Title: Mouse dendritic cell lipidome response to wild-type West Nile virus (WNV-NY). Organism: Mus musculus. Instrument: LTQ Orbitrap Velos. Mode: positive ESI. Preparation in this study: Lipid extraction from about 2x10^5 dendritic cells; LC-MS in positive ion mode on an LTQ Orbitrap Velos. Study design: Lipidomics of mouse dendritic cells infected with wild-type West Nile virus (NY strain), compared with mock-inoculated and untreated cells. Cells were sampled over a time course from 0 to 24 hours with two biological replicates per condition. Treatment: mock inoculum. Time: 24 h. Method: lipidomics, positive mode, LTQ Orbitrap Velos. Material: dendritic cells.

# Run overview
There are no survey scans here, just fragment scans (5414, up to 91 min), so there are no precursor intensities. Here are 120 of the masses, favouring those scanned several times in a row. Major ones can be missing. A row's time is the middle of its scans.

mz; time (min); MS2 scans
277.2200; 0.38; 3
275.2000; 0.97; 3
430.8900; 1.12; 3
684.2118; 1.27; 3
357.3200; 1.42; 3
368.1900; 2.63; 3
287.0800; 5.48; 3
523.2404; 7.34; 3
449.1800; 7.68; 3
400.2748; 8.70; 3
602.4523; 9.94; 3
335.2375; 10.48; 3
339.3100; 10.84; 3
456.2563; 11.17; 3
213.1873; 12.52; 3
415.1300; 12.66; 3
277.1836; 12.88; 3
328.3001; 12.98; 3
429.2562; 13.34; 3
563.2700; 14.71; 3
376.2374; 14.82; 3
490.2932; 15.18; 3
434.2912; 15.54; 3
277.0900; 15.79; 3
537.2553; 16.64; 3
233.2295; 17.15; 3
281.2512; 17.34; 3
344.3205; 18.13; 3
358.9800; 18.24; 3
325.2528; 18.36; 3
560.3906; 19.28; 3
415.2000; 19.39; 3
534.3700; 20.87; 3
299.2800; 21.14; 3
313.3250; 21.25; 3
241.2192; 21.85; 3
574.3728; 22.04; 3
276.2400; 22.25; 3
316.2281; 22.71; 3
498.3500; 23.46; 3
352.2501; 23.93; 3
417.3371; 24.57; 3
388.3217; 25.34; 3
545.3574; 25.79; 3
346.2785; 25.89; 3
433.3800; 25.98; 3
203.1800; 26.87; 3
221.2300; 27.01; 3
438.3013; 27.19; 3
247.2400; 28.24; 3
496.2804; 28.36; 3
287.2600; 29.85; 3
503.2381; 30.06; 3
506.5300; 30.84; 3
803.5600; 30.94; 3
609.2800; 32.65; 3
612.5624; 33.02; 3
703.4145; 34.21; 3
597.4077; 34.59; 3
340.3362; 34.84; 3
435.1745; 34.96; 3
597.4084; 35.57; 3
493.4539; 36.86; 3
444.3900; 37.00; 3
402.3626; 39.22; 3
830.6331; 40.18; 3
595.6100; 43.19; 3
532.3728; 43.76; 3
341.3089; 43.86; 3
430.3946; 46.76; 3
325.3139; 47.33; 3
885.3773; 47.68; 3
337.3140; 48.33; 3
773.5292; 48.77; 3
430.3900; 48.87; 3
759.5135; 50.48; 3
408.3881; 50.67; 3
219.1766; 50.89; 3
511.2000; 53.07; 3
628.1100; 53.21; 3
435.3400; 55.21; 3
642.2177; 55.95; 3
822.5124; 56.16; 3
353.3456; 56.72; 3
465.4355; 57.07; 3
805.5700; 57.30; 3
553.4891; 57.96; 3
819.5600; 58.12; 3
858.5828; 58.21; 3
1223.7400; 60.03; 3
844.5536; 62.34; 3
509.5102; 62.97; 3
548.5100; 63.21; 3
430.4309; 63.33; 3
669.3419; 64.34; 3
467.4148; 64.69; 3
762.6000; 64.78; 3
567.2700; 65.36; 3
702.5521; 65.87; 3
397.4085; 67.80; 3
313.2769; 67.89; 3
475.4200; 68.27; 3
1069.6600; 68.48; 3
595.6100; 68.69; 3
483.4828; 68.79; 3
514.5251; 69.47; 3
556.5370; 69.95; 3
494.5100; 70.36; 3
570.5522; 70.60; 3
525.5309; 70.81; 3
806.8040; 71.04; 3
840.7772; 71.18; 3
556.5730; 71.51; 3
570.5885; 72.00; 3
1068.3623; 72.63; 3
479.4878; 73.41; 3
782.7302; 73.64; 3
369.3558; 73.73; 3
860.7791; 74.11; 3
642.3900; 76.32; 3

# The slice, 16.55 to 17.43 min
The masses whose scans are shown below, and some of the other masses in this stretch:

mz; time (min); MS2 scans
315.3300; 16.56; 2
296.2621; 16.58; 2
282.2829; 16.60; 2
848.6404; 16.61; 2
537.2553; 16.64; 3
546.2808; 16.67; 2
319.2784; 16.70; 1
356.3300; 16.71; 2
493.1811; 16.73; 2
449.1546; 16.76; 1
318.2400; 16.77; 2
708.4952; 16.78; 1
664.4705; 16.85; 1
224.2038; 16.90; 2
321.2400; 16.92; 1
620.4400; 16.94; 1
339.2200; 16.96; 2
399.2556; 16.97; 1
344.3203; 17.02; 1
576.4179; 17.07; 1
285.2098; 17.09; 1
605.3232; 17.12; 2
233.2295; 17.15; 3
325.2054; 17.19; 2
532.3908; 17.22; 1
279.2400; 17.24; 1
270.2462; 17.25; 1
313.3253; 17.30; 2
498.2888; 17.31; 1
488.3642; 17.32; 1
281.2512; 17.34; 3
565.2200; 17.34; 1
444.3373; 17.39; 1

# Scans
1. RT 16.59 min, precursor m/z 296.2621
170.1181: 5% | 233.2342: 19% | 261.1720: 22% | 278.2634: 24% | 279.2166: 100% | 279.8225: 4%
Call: Tentative composition C18H34NO2+.

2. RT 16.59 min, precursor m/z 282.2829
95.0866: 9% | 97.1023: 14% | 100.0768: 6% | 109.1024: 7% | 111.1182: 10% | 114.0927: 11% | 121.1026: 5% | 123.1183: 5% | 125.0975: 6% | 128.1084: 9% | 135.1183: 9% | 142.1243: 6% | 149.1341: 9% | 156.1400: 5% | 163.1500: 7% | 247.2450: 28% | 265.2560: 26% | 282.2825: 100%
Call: Composition C18H36NO+; not identified further. Confidence 1.00. Likely class: Fatty Acyls.
Fragment ions:
  95.0866 C7H11+
  97.1023 C7H13+
  100.0768 C5H10NO+
  109.1024 C8H13+
  111.1182 C8H15+
  114.0927 C6H12NO+
  121.1026 C9H13+
  123.1183 C9H15+
  125.0975 C8H13O+
  128.1084 C7H14NO+
  135.1183 C10H15+
  142.1243 C8H16NO+
  149.1341 C11H17+
  156.1400 C9H18NO+
  247.2450 C18H31+ (loss of H2O + NH3)
  265.2560 C18H33O+ (loss of NH3)
  282.2825 C18H36NO+ precursor

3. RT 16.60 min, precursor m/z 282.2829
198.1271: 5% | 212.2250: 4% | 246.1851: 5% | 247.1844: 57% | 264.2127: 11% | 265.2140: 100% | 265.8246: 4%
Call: Composition C18H36NO+; not identified further. A better scan would help confirm this. Some main peaks are unassigned, so the spectrum may be mixed.

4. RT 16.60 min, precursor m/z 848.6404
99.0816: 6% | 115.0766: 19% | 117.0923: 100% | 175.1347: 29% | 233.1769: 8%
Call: Likely CC(O)COC(C)COC(C)COC(C)COC(C)COC(C)COC(C)COC(C)COC(C)COC(C)COC(C)COC(C)COC(C)COC(C)CO (C42H86O15, [M+NH4]+). Confidence 0.77. Likely class: Organooxygen compounds.
Fragment ions:
  99.0816 C6H11O+
  115.0766 C6H11O2+
  117.0923 C6H13O2+
  175.1347 C9H19O3+
  233.1769 C12H25O4+
Possible structures for C42H86O15 [M+NH4]+ (probability):
  CC(O)COC(C)COC(C)COC(C)COC(C)COC(C)COC(C)COC(C)COC(C)COC(C)COC(C)COC(C)COC(C)COC(C)CO: 0.77
  not listed: 0.23

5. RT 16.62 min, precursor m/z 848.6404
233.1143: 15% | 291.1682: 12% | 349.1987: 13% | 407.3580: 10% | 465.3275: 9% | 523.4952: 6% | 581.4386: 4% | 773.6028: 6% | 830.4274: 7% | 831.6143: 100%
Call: Likely CC(O)COC(C)COC(C)COC(C)COC(C)COC(C)COC(C)COC(C)COC(C)COC(C)COC(C)COC(C)COC(C)COC(C)CO (C42H86O15, [M+NH4]+). Confidence 0.73. Likely class: Organooxygen compounds. A better scan would help confirm this.
Fragment ions:
  349.1987 C27H25+
  407.3580 C26H47O3+
  465.3275 C27H45O6+
  831.6143 C42H87O15+ (loss of NH3)
Possible structures for C42H86O15 [M+NH4]+ (probability):
  CC(O)COC(C)COC(C)COC(C)COC(C)COC(C)COC(C)COC(C)COC(C)COC(C)COC(C)COC(C)COC(C)COC(C)CO: 0.73
  not listed: 0.27

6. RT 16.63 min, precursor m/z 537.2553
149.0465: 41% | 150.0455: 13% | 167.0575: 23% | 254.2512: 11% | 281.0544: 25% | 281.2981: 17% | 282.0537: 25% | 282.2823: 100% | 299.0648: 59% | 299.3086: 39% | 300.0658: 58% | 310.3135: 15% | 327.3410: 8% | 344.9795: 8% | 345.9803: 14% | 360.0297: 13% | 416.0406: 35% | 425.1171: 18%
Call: No confident match or formula.

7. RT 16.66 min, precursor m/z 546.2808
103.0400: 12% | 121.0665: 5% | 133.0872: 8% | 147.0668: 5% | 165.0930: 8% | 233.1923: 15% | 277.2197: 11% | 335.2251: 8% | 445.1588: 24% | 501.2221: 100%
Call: Ranked ion formulas (unconfirmed): C22H44NO14+, score 0.72. Assuming C22H44NO14+: assigned ions: 501.2221 C20H37O14+, 445.1588 C16H29O14+, 335.2251 C20H31O4+, 277.2197 C18H29O2+, 233.1923 C16H25O+, 165.0930 C10H13O2+, 147.0668 C6H11O4+, 133.0872 C6H13O3+, 121.0665 C8H9O+, 103.0400 C4H7O3+.

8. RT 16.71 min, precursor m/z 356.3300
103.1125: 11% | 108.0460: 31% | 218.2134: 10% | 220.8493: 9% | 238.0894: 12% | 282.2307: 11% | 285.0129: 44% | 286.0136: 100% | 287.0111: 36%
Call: By mass alone: 108.0460 C6H6NO+, 103.1125 C6H15O+.

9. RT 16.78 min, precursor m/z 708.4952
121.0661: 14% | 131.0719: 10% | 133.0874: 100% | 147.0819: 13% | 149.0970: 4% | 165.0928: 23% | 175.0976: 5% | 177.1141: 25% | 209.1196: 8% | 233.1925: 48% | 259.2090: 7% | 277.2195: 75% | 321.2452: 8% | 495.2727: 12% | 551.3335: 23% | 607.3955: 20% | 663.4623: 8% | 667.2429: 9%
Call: C36H70NO12+; most likely C36H66O12 as [M+NH4]+. No structure assigned. Confidence 0.88.
Fragment ions:
  121.0661 C8H9O+
  131.0719 C6H11O3+
  133.0874 C6H13O3+
  147.0819 C10H11O+
  149.0970 C10H13O+
  165.0928 C10H13O2+
  175.0976 C8H15O4+
  177.1141 C8H17O4+
  209.1196 C12H17O3+
  233.1925 C16H25O+
  259.2090 C18H27O+
  277.2195 C18H29O2+
  321.2452 C20H33O3+
Possible structures for C36H66O12 [M+NH4]+ (probability):
  Octoxynol-11, CC(C)(C)CC(C)(C)c1ccc(OCCOCCOCCOCCOCCOCCOCCOCCOCCOCCOCCO)cc1: 0.44
  CCCCCCCCc1ccc(OCCOCCOCCOCCOCCOCCOCCOCCOCCOCCOCCO)cc1: 0.20
  not listed: 0.36

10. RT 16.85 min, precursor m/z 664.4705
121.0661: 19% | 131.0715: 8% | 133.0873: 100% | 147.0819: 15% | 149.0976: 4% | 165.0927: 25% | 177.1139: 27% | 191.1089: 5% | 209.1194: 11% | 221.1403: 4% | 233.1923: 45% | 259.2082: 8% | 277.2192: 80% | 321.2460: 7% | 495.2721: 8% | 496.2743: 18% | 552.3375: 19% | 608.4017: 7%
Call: [M+NH4]+ of C34H62O11; a weak lead is Oxtoxynol-10, CC(C)(C)CC(C)(C)c1ccc(OCCOCCOCCOCCOCCOCCOCCOCCOCCOCCO)cc1 or something close to it. Confidence 0.51. Likely class: Benzene and substituted derivatives.
Fragment ions:
  121.0661 C8H9O+
  131.0715 C6H11O3+
  133.0873 C6H13O3+
  147.0819 C10H11O+
  149.0976 C10H13O+
  165.0927 C10H13O2+
  177.1139 C8H17O4+
  191.1089 C12H15O2+
  209.1194 C12H17O3+
  221.1403 C10H21O5+
  233.1923 C16H25O+
  259.2082 C18H27O+
  277.2192 C18H29O2+
  321.2460 C20H33O3+
Possible structures for C34H62O11 [M+NH4]+ (probability):
  Oxtoxynol-10, CC(C)(C)CC(C)(C)c1ccc(OCCOCCOCCOCCOCCOCCOCCOCCOCCOCCO)cc1: 0.29
  CCCCCCCCc1ccc(OCCOCCOCCOCCOCCOCCOCCOCCOCCOCCO)cc1: 0.09
  CCCCCC(C)(C)c1ccc(OCCOCCOCCOCCOCCOCCOCCOCCOCCOCCO)cc1: 0.03
  not listed: 0.59

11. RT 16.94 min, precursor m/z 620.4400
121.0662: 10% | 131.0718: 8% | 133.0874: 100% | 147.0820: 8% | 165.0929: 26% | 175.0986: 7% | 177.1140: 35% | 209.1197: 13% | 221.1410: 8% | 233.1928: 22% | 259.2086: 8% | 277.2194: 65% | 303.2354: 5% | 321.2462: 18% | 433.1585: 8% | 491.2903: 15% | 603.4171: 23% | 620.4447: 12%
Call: C32H62NO10+; most likely C32H58O10 as [M+NH4]+. No structure assigned. Confidence 0.99. Likely class: Benzene and substituted derivatives.
Fragment ions:
  121.0662 C8H9O+
  131.0718 C6H11O3+
  133.0874 C6H13O3+
  147.0820 C10H11O+
  165.0929 C10H13O2+
  175.0986 C8H15O4+
  177.1140 C8H17O4+
  209.1197 C12H17O3+
  221.1410 C10H21O5+
  233.1928 C16H25O+
  259.2086 C18H27O+
  277.2194 C18H29O2+
  303.2354 C20H31O2+
  321.2462 C20H33O3+
  491.2903 C24H43O10+
  603.4171 C32H59O10+ (loss of NH3)
  620.4447 C32H62NO10+ precursor
Possible structures for C32H58O10 [M+NH4]+ (probability):
  Igepal CA, CC(C)(C)CC(C)(C)c1ccc(OCCOCCOCCOCCOCCOCCOCCOCCOCCO)cc1: 0.44
  CCCCCCCCc1ccc(OCCOCCOCCOCCOCCOCCOCCOCCOCCO)cc1: 0.14
  not listed: 0.42

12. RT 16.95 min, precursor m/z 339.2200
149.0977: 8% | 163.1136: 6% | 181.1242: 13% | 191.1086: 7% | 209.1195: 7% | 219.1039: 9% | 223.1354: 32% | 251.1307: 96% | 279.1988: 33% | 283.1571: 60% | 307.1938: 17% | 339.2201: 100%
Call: C19H31O5+; most likely C19H30O5 as [M+H]+. No structure assigned. Confidence 0.84.
Fragment ions:
  149.0977 C10H13O+
  163.1136 C11H15O+
  181.1242 C11H17O2+
  191.1086 C12H15O2+
  209.1195 C12H17O3+
  223.1354 C13H19O3+
  251.1307 C14H19O4+ (loss of C5H12O)
  279.1988 C17H27O3+ (loss of C2H4O2)
  283.1571 C15H23O5+ (loss of C4H8)
  307.1938 C18H27O4+ (loss of CH4O)
  339.2201 C19H31O5+ precursor

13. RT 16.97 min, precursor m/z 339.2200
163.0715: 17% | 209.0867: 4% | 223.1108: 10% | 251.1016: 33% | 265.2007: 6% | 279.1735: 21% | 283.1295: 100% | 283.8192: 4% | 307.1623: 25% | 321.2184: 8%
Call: Composition C19H31O5+; not identified further. A better scan would help confirm this. Some main peaks are unassigned, so the spectrum may be mixed.

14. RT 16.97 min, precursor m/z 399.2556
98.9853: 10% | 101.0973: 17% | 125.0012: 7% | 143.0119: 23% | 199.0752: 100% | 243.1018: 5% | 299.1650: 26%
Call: [M+H]+ of C18H39O7P: Tri(butoxyethyl)phosphate, CCCCOCCOP(=O)(OCCOCCCC)OCCOCCCC, or an isomer much like it. Confidence 0.91. Likely class: Organic phosphoric acids and derivatives.
Fragment ions:
  98.9853 H4O4P+
  101.0973 C6H13O+
  125.0012 C2H6O4P+
  143.0119 C2H8O5P+
  199.0752 C6H16O5P+
  243.1018 C8H20O6P+
  299.1650 C12H28O6P+
Possible structures for C18H39O7P [M+H]+ (probability):
  Tri(butoxyethyl)phosphate, CCCCOCCOP(=O)(OCCOCCCC)OCCOCCCC: 0.46
  not listed: 0.54

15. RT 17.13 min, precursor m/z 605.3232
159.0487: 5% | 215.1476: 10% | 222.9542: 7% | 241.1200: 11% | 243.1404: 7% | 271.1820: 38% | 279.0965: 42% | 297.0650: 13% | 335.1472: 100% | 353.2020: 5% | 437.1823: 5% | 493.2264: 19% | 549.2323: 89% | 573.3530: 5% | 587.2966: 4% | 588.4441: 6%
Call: Composition C33H51O6P2+; not identified further. A better scan would help confirm this.

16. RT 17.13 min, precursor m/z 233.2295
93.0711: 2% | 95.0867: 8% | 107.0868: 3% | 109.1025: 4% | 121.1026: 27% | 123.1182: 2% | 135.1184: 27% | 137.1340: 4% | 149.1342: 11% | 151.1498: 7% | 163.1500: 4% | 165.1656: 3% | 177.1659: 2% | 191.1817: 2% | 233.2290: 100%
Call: Composition C17H29+; not identified further. Confidence 1.00.
Fragment ions:
  93.0711 C7H9+
  95.0867 C7H11+
  107.0868 C8H11+
  109.1025 C8H13+
  121.1026 C9H13+
  123.1182 C9H15+
  135.1184 C10H15+ (loss of C7H14)
  137.1340 C10H17+ (loss of C7H12)
  149.1342 C11H17+ (loss of C6H12)
  151.1498 C11H19+ (loss of C6H10)
  163.1500 C12H19+ (loss of C5H10)
  165.1656 C12H21+ (loss of C5H8)
  177.1659 C13H21+ (loss of C4H8)
  191.1817 C14H23+ (loss of C3H6)
  233.2290 C17H29+ precursor
Possible structures for C17H30O [M+H-H2O]+ (probability):
  heptadeca-7,9,12-trien-6-ol, CCCCC=CCC=CC=CC(O)CCCCC: 0.13
  C=CCCCCCC(O)C=CC=CCCCCC (in silico): 0.04
  not listed: 0.83

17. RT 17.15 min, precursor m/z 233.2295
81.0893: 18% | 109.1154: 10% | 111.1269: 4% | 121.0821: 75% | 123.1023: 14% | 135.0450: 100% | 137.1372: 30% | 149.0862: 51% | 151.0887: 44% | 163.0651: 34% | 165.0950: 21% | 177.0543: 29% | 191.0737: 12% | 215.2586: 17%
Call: Composition C17H29+; not identified further. A better scan would help confirm this. Some main peaks are unassigned, so the spectrum may be mixed.

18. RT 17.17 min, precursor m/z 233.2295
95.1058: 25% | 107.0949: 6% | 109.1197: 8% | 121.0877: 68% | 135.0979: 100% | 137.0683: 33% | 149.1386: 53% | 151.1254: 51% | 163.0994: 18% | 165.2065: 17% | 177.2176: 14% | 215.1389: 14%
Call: Composition C17H29+; not identified further. A better scan would help confirm this. Some main peaks are unassigned, so the spectrum may be mixed.

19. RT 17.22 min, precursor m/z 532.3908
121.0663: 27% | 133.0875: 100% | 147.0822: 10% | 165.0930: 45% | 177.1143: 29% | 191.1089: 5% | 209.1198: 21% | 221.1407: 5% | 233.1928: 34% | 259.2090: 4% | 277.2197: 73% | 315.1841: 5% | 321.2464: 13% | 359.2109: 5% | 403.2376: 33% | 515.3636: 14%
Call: Likely CC(C)(C)CC(C)(C)c1ccc(OCCOCCOCCOCCOCCOCCOCCO)cc1 (C28H50O8, [M+NH4]+). Confidence 0.74. Likely class: Benzene and substituted derivatives.
Fragment ions:
  121.0663 C8H9O+
  147.0822 C10H11O+
  165.0930 C10H13O2+
  191.1089 C12H15O2+
  209.1198 C12H17O3+
  233.1928 C16H25O+
  259.2090 C18H27O+
  277.2197 C18H29O2+
  315.1841 C16H27O6+
  359.2109 C18H31O7+
  403.2376 C20H35O8+
  515.3636 C28H51O8+ (loss of NH3)
Possible structures for C28H50O8 [M+NH4]+ (probability):
  CC(C)(C)CC(C)(C)c1ccc(OCCOCCOCCOCCOCCOCCOCCO)cc1: 0.74
  not listed: 0.26

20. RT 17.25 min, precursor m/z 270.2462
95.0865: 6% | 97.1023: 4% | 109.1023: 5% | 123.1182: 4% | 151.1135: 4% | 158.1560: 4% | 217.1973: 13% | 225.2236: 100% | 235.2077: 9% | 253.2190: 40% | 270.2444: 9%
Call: Tentative composition C16H32NO2+. A better scan would help confirm this. Confidence 0.83.
Fragment ions:
  95.0865 C7H11+
  97.1023 C7H13+
  109.1023 C8H13+
  123.1182 C9H15+
  158.1560 C9H20NO+
  217.1973 C16H25+ (loss of 2 H2O + NH3)
  225.2236 C15H29O+ (loss of CH3NO)
  235.2077 C16H27O+ (loss of H2O + NH3)
  253.2190 C16H29O2+ (loss of NH3)
  270.2444 C16H32NO2+ precursor

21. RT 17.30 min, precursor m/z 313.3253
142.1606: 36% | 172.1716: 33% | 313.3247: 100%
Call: C19H41N2O+; most likely C19H40N2O as [M+H]+. No structure assigned. Confidence 1.00. Likely class: Carboxylic acids and derivatives.
Fragment ions:
  142.1606 C9H20N+
  172.1716 C10H22NO+
  313.3247 C19H41N2O+ precursor
Possible structures for C19H40N2O [M+H]+ (probability):
  CCCCCCCCNCCC(=O)NCCCCCCCC (in silico): 0.10
  not listed: 0.90

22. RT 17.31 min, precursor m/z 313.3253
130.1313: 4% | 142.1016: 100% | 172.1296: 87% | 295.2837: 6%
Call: Composition C19H41N2O+; not identified further. A better scan would help confirm this. Some main peaks are unassigned, so the spectrum may be mixed.

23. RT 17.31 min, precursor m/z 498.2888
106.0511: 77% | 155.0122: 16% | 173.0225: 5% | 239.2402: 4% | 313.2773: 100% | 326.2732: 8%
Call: Lipid LPS 16:0 (C22H44NO9P, [M+H]+); chains and positions are not fixed. Confidence 0.92.
Fragment ions:
  106.0511 C3H8NO3+
  155.0122 C3H8O5P+
  173.0225 C3H10O6P+
  239.2402 C16H31O+
  313.2773 C19H37O3+
  326.2732 C19H36NO3+

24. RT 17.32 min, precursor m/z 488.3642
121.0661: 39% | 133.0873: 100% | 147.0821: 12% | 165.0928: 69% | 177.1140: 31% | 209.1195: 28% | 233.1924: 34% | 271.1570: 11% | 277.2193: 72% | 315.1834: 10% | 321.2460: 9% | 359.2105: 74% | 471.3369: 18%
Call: [M+NH4]+ of C26H46O7; a weak lead is CC(C)(C)CC(C)(C)c1ccc(OCCOCCOCCOCCOCCOCCO)cc1 or something close to it. Confidence 0.53. Likely class: Benzene and substituted derivatives.
Fragment ions:
  121.0661 C8H9O+
  147.0821 C10H11O+
  165.0928 C10H13O2+
  209.1195 C12H17O3+
  233.1924 C16H25O+
  271.1570 C14H23O5+
  315.1834 C16H27O6+
  359.2105 C18H31O7+
  471.3369 C26H47O7+ (loss of NH3)
Possible structures for C26H46O7 [M+NH4]+ (probability):
  CC(C)(C)CC(C)(C)c1ccc(OCCOCCOCCOCCOCCOCCO)cc1: 0.42
  not listed: 0.58

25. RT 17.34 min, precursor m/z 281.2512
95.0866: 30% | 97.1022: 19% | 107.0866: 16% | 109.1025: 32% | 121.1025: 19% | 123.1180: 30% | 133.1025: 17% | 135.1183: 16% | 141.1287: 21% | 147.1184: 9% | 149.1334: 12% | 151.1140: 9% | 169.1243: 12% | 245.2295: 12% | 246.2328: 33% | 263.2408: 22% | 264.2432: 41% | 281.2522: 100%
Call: Composition C18H33O2+; not identified further. Confidence 0.99.
Fragment ions:
  95.0866 C7H11+
  97.1022 C7H13+
  107.0866 C8H11+
  109.1025 C8H13+
  121.1025 C9H13+
  123.1180 C9H15+
  133.1025 C10H13+
  135.1183 C10H15+
  141.1287 C9H17O+
  147.1184 C11H15+
  149.1334 C11H17+
  151.1140 C10H15O+
  169.1243 C10H17O2+
  245.2295 C18H29+ (loss of 2 H2O)
  263.2408 C18H31O+ (loss of H2O)
  281.2522 C18H33O2+ precursor

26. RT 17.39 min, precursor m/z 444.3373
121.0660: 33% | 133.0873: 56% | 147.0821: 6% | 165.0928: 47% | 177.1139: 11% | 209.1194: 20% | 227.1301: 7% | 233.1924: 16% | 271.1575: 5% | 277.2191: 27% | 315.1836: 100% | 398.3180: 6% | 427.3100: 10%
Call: [M+NH4]+ of C24H42O6; a weak lead is CC(C)(C)CC(C)(C)c1ccc(OCCOCCOCCOCCOCCO)cc1 or something close to it. Confidence 0.53. Likely class: Benzene and substituted derivatives.
Fragment ions:
  121.0660 C8H9O+
  147.0821 C10H11O+
  165.0928 C10H13O2+
  209.1194 C12H17O3+
  227.1301 C12H19O4+
  233.1924 C16H25O+
  271.1575 C14H23O5+
  315.1836 C16H27O6+
  427.3100 C24H43O6+ (loss of NH3)
Possible structures for C24H42O6 [M+NH4]+ (probability):
  CC(C)(C)CC(C)(C)c1ccc(OCCOCCOCCOCCOCCO)cc1: 0.41
  CCCCCC(C)(C)c1ccc(OCCOCCOCCOCCOCCO)cc1: 0.04
  not listed: 0.55

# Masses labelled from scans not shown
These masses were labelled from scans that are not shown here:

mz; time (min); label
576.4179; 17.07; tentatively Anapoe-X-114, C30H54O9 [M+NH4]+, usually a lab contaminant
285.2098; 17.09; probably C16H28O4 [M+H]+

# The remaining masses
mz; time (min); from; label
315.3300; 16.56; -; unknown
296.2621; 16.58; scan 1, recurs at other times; tentatively C18H34NO2+ (perhaps background, or a peak's tail)
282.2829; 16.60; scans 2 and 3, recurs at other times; C18H36NO+ (perhaps background, or a peak's tail)
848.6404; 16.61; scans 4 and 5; likely CC(O)COC(C)COC(C)COC(C)COC(C)COC(C)COC(C)COC(C)COC(C)COC(C)COC(C)COC(C)COC(C)COC(C)CO, C42H86O15 [M+NH4]+, usually a lab contaminant
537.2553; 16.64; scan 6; unknown
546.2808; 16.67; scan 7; unknown
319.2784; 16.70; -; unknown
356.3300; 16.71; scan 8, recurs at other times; unknown (perhaps background, or a peak's tail)
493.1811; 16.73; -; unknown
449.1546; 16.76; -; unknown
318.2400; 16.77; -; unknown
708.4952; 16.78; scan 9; probably C36H66O12 [M+NH4]+
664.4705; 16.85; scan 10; tentatively Oxtoxynol-10 or an isomer, C34H62O11 [M+NH4]+, usually a lab contaminant
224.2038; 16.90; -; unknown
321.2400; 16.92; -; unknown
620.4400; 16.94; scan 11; probably C32H58O10 [M+NH4]+
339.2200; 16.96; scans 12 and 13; probably C19H30O5 [M+H]+
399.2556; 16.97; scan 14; Tri(butoxyethyl)phosphate or an isomer, C18H39O7P [M+H]+, usually a lab contaminant
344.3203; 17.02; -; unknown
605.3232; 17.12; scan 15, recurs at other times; probably C33H51O6P2+ (perhaps background, or a peak's tail)
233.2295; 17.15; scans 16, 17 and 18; C17H29+
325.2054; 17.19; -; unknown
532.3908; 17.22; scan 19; likely CC(C)(C)CC(C)(C)c1ccc(OCCOCCOCCOCCOCCOCCOCCO)cc1, C28H50O8 [M+NH4]+, usually a lab contaminant
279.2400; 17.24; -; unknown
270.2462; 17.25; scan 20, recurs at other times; tentatively C16H32NO2+ (perhaps background, or a peak's tail)
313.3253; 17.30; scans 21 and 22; probably C19H40N2O [M+H]+
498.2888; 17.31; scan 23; LPS 16:0, C22H44NO9P [M+H]+
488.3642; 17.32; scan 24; tentatively CC(C)(C)CC(C)(C)c1ccc(OCCOCCOCCOCCOCCOCCO)cc1 or an isomer, C26H46O7 [M+NH4]+, usually a lab contaminant
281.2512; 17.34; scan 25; C18H33O2+
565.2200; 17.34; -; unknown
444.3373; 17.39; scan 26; tentatively CC(C)(C)CC(C)(C)c1ccc(OCCOCCOCCOCCOCCO)cc1 or an isomer, C24H42O6 [M+NH4]+, usually a lab contaminant